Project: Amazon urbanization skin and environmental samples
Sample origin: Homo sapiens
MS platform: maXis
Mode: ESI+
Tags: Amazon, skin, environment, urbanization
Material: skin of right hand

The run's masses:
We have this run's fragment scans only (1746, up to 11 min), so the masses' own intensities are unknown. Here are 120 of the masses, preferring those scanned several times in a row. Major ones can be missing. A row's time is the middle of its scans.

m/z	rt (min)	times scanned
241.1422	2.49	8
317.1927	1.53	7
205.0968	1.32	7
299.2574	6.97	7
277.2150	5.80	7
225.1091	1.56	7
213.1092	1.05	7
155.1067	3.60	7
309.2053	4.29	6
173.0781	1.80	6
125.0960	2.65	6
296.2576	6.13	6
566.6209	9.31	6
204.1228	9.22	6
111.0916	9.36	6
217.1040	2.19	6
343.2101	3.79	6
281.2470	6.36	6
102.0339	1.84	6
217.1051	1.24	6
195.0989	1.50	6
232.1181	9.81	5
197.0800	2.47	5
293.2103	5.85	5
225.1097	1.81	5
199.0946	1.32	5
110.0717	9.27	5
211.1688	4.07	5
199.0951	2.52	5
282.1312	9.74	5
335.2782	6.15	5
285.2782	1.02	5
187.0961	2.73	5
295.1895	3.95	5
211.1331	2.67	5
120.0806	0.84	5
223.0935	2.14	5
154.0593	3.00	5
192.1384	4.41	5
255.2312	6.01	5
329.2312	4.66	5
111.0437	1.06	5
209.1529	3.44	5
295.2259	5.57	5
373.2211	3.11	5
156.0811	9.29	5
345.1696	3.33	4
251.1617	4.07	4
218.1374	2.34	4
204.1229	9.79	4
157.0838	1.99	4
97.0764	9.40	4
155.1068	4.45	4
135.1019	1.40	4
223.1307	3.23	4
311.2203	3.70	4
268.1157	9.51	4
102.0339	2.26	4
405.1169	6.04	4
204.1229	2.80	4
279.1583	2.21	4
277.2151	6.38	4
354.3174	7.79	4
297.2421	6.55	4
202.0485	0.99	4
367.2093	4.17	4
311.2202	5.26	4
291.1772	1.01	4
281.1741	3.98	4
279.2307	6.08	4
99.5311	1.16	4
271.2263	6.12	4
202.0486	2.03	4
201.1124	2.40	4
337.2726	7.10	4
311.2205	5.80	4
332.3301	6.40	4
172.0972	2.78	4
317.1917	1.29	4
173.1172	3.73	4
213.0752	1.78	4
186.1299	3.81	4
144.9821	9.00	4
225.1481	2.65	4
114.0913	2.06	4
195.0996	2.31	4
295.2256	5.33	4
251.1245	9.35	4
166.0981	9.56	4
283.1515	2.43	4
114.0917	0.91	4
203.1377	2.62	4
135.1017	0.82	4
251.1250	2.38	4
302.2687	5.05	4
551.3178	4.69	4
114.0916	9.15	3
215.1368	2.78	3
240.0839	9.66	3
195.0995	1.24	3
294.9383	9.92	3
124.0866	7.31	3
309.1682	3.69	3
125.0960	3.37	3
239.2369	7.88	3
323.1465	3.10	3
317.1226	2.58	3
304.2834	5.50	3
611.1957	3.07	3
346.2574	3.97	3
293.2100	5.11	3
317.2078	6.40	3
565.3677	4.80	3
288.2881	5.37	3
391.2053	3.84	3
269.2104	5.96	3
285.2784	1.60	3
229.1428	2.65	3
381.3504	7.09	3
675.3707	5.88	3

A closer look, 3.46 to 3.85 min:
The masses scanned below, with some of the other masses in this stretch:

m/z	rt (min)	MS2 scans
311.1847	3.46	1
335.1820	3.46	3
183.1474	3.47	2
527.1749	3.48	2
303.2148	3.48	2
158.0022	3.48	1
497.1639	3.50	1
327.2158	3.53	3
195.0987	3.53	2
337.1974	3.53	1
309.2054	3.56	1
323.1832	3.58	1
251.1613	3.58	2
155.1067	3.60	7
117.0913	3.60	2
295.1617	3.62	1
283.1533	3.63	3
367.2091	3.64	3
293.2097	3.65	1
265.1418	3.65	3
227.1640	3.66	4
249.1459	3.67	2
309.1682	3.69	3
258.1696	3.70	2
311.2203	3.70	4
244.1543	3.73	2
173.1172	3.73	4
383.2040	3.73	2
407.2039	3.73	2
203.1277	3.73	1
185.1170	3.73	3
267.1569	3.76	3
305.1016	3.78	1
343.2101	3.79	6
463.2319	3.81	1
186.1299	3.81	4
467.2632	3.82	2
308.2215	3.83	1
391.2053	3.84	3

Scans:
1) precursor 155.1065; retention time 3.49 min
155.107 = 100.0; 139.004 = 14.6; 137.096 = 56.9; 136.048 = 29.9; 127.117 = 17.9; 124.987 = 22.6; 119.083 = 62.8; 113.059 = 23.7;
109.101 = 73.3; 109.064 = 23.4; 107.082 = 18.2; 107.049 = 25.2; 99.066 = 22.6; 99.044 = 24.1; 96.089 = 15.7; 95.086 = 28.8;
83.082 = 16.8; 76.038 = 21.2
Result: Composition C9H15O2+; not identified further. Possibly formed in the source.
Fragment ions:
95.086 = C7H11+
99.044 = C5H7O2+
107.049 = C7H7O+
109.064 = C7H9O+
109.101 = C8H13+
113.059 = C6H9O2+
137.096 = C9H13O+
155.107 = precursor

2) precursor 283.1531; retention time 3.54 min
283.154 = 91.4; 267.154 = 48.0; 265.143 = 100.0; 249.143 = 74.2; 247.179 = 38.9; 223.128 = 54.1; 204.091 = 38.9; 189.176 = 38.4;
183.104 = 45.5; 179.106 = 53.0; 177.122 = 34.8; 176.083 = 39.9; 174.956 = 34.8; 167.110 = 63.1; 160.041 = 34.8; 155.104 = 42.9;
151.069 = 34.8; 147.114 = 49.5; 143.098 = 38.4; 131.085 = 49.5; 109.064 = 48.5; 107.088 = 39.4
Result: Ion formula probably C15H23O5+. Much of the strong signal is not assigned to this ion.

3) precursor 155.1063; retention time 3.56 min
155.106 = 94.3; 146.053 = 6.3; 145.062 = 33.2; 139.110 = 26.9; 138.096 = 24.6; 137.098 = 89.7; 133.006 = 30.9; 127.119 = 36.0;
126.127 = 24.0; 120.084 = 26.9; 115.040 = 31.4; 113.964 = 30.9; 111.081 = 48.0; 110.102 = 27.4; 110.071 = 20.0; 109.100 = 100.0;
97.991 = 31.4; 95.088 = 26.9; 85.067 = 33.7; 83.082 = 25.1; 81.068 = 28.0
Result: Composition C9H15O2+; not identified further. Much of the strong signal is not assigned to this ion.

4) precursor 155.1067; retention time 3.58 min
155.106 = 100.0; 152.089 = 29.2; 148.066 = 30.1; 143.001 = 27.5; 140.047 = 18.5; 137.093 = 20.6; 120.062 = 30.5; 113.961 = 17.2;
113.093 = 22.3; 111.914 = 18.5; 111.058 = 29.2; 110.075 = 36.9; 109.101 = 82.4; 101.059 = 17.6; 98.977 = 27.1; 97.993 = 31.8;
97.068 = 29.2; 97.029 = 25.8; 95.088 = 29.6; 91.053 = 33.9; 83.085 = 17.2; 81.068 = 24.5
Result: Composition C9H15O2+; not identified further. Much of the strong signal is not assigned to this ion.

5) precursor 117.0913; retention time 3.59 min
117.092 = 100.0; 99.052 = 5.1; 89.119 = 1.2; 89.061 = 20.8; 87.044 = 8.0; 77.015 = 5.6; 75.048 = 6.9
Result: Ion formula probably C6H13O2+. The call may need more than this one scan.

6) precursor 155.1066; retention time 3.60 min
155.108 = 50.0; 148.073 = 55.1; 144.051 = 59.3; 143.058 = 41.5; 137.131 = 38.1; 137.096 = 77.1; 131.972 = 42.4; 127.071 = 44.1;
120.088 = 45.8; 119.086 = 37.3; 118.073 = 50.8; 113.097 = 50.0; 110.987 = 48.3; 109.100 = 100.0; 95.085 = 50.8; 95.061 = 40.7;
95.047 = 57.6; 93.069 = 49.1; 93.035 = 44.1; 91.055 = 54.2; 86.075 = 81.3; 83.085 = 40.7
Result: Composition C9H15O2+; not identified further.

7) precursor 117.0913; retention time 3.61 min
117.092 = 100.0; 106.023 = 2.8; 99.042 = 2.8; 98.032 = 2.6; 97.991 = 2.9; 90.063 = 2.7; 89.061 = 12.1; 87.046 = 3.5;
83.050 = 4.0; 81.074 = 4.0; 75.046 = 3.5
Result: Ion formula probably C6H13O2+. The call may need more than this one scan.

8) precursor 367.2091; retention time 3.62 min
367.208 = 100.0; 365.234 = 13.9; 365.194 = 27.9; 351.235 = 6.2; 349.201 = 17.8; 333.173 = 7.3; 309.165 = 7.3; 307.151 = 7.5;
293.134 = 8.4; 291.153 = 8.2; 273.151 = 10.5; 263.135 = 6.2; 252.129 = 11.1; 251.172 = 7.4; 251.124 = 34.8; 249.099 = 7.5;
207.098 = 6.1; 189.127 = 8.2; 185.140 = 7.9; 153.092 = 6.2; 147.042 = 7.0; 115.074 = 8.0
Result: Ion formula probably C18H32NaO6+.

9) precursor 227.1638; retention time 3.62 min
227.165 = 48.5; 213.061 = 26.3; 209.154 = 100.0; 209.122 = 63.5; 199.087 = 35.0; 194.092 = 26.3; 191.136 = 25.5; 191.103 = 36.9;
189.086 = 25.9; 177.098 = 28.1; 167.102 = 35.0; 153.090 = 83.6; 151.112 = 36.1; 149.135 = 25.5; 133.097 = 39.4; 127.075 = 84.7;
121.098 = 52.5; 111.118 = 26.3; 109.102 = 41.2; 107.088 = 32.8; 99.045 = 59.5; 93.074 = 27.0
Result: Neutral losses: H2O to 209.154. Fragments with one fitting formula: 111.118 C8H15+, 99.045 C5H7O2+.

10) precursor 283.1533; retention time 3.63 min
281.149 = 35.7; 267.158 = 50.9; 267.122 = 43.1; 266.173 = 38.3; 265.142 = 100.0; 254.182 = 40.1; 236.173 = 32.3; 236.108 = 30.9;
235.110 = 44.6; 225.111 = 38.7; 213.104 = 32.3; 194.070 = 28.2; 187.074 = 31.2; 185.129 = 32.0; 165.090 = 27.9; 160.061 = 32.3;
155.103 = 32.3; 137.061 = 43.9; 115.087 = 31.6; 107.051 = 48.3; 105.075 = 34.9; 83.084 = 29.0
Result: Neutral losses: H2O to 265.142. Fragments with one fitting formula: 137.061 C8H9O2+, 115.087 C5H11N2O+.

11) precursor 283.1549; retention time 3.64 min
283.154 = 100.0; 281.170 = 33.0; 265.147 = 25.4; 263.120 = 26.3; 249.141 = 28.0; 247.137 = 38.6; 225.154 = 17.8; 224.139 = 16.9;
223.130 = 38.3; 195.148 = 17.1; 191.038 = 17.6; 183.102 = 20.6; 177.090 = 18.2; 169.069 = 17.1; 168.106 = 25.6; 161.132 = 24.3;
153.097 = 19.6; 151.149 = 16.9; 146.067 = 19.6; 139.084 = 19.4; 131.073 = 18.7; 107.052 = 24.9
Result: Ion formula probably C15H23O5+. Much of the strong signal is not assigned to this ion.

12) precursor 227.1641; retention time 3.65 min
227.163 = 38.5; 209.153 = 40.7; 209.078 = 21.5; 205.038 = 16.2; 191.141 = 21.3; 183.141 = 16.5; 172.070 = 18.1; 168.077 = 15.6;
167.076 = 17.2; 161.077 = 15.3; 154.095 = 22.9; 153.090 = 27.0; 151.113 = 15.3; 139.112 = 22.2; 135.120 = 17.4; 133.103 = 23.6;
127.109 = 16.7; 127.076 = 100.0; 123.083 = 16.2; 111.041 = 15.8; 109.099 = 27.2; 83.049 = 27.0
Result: Composition C13H23O3+; not identified further. Much of the strong signal is not assigned to this ion.

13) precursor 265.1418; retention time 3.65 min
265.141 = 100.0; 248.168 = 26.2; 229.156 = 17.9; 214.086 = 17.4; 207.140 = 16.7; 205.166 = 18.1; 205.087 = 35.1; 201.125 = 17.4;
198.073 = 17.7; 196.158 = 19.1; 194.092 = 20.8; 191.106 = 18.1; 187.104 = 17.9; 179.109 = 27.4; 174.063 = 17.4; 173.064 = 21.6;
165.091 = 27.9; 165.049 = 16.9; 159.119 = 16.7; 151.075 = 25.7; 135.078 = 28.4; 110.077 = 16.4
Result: Ion formula probably C15H21O4+. This ion alone may not settle the call. Much of the strong signal is not assigned to this ion.

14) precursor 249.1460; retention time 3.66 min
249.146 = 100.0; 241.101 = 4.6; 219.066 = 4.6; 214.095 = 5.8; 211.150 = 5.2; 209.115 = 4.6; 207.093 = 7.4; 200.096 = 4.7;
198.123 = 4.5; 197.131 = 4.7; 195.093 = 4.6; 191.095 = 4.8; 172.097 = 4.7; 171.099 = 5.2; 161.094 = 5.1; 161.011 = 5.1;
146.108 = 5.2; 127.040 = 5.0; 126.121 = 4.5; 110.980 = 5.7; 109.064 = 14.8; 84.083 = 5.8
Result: Tentatively Methyl dihydrojasmonate, CCCCCC1C(=O)CCC1CC(=O)OC (C13H22O3, [M+Na]+).

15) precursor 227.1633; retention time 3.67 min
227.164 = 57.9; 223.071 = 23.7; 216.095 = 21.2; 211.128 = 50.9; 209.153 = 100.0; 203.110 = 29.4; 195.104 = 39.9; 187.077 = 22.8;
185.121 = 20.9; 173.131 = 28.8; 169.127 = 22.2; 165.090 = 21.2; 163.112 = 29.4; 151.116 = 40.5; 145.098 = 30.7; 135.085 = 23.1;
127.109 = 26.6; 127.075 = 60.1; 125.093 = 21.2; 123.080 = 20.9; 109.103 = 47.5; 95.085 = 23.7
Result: Ion formula probably C13H23O3+. Much of the strong signal is not assigned to this ion.

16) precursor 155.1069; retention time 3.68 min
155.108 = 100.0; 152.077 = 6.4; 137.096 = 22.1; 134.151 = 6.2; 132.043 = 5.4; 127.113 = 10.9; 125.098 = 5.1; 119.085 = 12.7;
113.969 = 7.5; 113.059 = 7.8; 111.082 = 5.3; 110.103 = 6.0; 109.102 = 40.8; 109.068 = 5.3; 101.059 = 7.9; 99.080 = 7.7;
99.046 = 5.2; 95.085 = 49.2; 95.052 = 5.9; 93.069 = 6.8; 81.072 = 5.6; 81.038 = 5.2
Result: Ion C9H15O2+, likely [M+H]+ of C9H14O2; structure open.
Candidates for C9H14O2 [M+H]+, with the chance of each:
5-pent-1-enyloxolan-2-one, CCCC=CC1CCC(=O)O1, p=0.07
5-(3-methylbut-1-enyl)oxolan-2-one, CC(C)C=CC1CCC(=O)O1, p=0.04
none of these, p=0.89
Fragment ions:
93.069 = C7H9+
95.085 = C7H11+
99.080 = C6H11O+
101.059 = C5H9O2+
109.102 = C8H13+
113.059 = C6H9O2+
119.085 = C9H11+
127.113 = C8H15O+
137.096 = C9H13O+
155.108 = precursor

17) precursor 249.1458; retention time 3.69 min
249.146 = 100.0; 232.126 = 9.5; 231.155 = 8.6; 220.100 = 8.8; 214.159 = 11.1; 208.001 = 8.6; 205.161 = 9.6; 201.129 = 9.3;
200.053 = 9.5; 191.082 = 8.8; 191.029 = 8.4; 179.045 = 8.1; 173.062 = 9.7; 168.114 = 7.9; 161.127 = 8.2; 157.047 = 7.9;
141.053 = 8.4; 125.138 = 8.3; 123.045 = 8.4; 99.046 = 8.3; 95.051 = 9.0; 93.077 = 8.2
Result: Composition C13H22NaO3+; not identified further. This ion alone may not settle the call.

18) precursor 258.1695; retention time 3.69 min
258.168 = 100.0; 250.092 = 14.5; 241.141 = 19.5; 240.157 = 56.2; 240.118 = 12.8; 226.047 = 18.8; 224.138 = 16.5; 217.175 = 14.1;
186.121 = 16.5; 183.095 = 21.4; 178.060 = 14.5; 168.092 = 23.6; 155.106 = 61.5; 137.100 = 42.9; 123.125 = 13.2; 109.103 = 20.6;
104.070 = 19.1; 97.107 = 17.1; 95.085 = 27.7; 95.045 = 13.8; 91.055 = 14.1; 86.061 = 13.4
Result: Fragments with one fitting formula: 104.070 C4H10NO2+, 86.061 C4H8NO+.

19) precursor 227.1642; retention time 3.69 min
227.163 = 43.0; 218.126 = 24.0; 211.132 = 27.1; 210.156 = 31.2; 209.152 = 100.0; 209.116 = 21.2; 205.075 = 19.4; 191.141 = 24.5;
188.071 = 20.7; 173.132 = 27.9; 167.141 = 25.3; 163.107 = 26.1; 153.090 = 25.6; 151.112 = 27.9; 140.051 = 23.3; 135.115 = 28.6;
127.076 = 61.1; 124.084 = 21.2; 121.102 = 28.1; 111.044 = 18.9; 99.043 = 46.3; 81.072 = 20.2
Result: Composition C13H23O3+; not identified further.

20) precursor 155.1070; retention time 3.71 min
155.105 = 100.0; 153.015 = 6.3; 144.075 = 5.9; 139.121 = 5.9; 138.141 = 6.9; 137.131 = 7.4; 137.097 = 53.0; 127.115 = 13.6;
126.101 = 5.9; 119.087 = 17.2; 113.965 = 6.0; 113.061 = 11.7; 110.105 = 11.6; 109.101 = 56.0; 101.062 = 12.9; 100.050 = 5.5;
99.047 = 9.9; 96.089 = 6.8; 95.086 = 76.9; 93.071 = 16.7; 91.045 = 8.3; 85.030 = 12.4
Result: Composition C9H15O2+; not identified further. This scan alone may not settle the call.
Fragment ions:
93.071 = C7H9+
95.086 = C7H11+
109.101 = C8H13+
137.097 = C9H13O+
155.105 = precursor

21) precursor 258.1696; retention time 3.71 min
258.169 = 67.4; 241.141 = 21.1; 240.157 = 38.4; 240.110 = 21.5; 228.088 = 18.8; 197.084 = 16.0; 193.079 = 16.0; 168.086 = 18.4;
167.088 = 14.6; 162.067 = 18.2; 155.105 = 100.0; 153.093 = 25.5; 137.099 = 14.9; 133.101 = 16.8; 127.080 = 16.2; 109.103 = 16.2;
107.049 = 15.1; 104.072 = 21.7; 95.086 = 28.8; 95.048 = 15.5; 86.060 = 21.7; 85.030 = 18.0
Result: Ion formula probably C13H24NO4+. This scan alone may not settle the call.

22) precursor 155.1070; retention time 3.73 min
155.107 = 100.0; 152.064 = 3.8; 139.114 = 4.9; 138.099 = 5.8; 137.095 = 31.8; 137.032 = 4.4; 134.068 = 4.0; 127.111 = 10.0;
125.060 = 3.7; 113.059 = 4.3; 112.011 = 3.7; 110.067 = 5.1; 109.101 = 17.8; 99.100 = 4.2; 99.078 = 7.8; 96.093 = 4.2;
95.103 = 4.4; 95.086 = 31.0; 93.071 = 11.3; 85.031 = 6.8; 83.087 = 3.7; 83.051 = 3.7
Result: Ion C9H15O2+, likely [M+H]+ of C9H14O2; structure open. This scan alone may not settle the call.
Candidates for C9H14O2 [M+H]+, with the chance of each:
5-pent-1-enyloxolan-2-one, CCCC=CC1CCC(=O)O1, p=0.13
5-(3-methylbut-1-enyl)oxolan-2-one, CC(C)C=CC1CCC(=O)O1, p=0.04
none of these, p=0.83
Fragment ions:
95.086 = C7H11+
109.101 = C8H13+
113.059 = C6H9O2+
125.060 = C7H9O2+
127.111 = C8H15O+
137.095 = C9H13O+
155.107 = precursor

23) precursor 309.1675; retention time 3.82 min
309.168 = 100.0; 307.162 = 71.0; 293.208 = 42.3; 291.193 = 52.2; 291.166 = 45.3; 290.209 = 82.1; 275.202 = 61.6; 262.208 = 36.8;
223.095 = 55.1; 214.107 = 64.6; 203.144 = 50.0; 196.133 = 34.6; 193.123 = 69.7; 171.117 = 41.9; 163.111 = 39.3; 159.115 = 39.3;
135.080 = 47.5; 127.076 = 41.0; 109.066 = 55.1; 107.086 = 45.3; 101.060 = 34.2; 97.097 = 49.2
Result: Ion formula probably C17H25O5+. The call may need more than this one scan. Much of the strong signal is not assigned to this ion.

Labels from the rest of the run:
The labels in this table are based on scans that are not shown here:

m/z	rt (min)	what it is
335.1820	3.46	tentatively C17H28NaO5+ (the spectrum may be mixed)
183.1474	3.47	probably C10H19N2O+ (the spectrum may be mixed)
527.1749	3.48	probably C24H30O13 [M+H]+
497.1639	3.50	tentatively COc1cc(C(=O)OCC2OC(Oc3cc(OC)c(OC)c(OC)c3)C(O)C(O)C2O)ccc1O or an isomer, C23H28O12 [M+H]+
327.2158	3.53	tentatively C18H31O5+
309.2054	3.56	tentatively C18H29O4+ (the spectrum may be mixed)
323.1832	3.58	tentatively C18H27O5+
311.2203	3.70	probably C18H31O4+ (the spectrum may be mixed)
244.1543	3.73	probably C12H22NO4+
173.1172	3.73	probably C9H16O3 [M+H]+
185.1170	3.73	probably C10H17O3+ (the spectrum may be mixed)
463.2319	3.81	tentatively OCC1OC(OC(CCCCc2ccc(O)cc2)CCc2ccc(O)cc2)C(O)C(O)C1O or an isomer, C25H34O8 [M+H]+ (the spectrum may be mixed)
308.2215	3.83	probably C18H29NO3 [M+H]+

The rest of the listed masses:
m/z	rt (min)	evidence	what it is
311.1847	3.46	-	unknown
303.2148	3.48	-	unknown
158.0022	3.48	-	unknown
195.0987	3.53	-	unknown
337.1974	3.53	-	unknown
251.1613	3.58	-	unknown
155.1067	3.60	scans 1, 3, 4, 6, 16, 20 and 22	probably C9H14O2 [M+H]+
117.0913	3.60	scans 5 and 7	tentatively C6H13O2+
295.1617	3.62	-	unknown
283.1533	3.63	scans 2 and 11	tentatively C15H23O5+ (the spectrum may be mixed)
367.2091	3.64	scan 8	tentatively C18H32NaO6+
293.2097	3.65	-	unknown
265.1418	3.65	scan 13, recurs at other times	tentatively C15H21O4+ (the spectrum may be mixed) (perhaps background, or a peak's tail)
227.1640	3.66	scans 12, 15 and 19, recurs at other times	probably C13H23O3+ (the spectrum may be mixed) (perhaps background, or a peak's tail)
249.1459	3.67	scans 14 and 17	tentatively Methyl dihydrojasmonate, C13H22O3 [M+Na]+
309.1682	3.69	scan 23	tentatively C17H25O5+ (the spectrum may be mixed)
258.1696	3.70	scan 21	tentatively C13H24NO4+
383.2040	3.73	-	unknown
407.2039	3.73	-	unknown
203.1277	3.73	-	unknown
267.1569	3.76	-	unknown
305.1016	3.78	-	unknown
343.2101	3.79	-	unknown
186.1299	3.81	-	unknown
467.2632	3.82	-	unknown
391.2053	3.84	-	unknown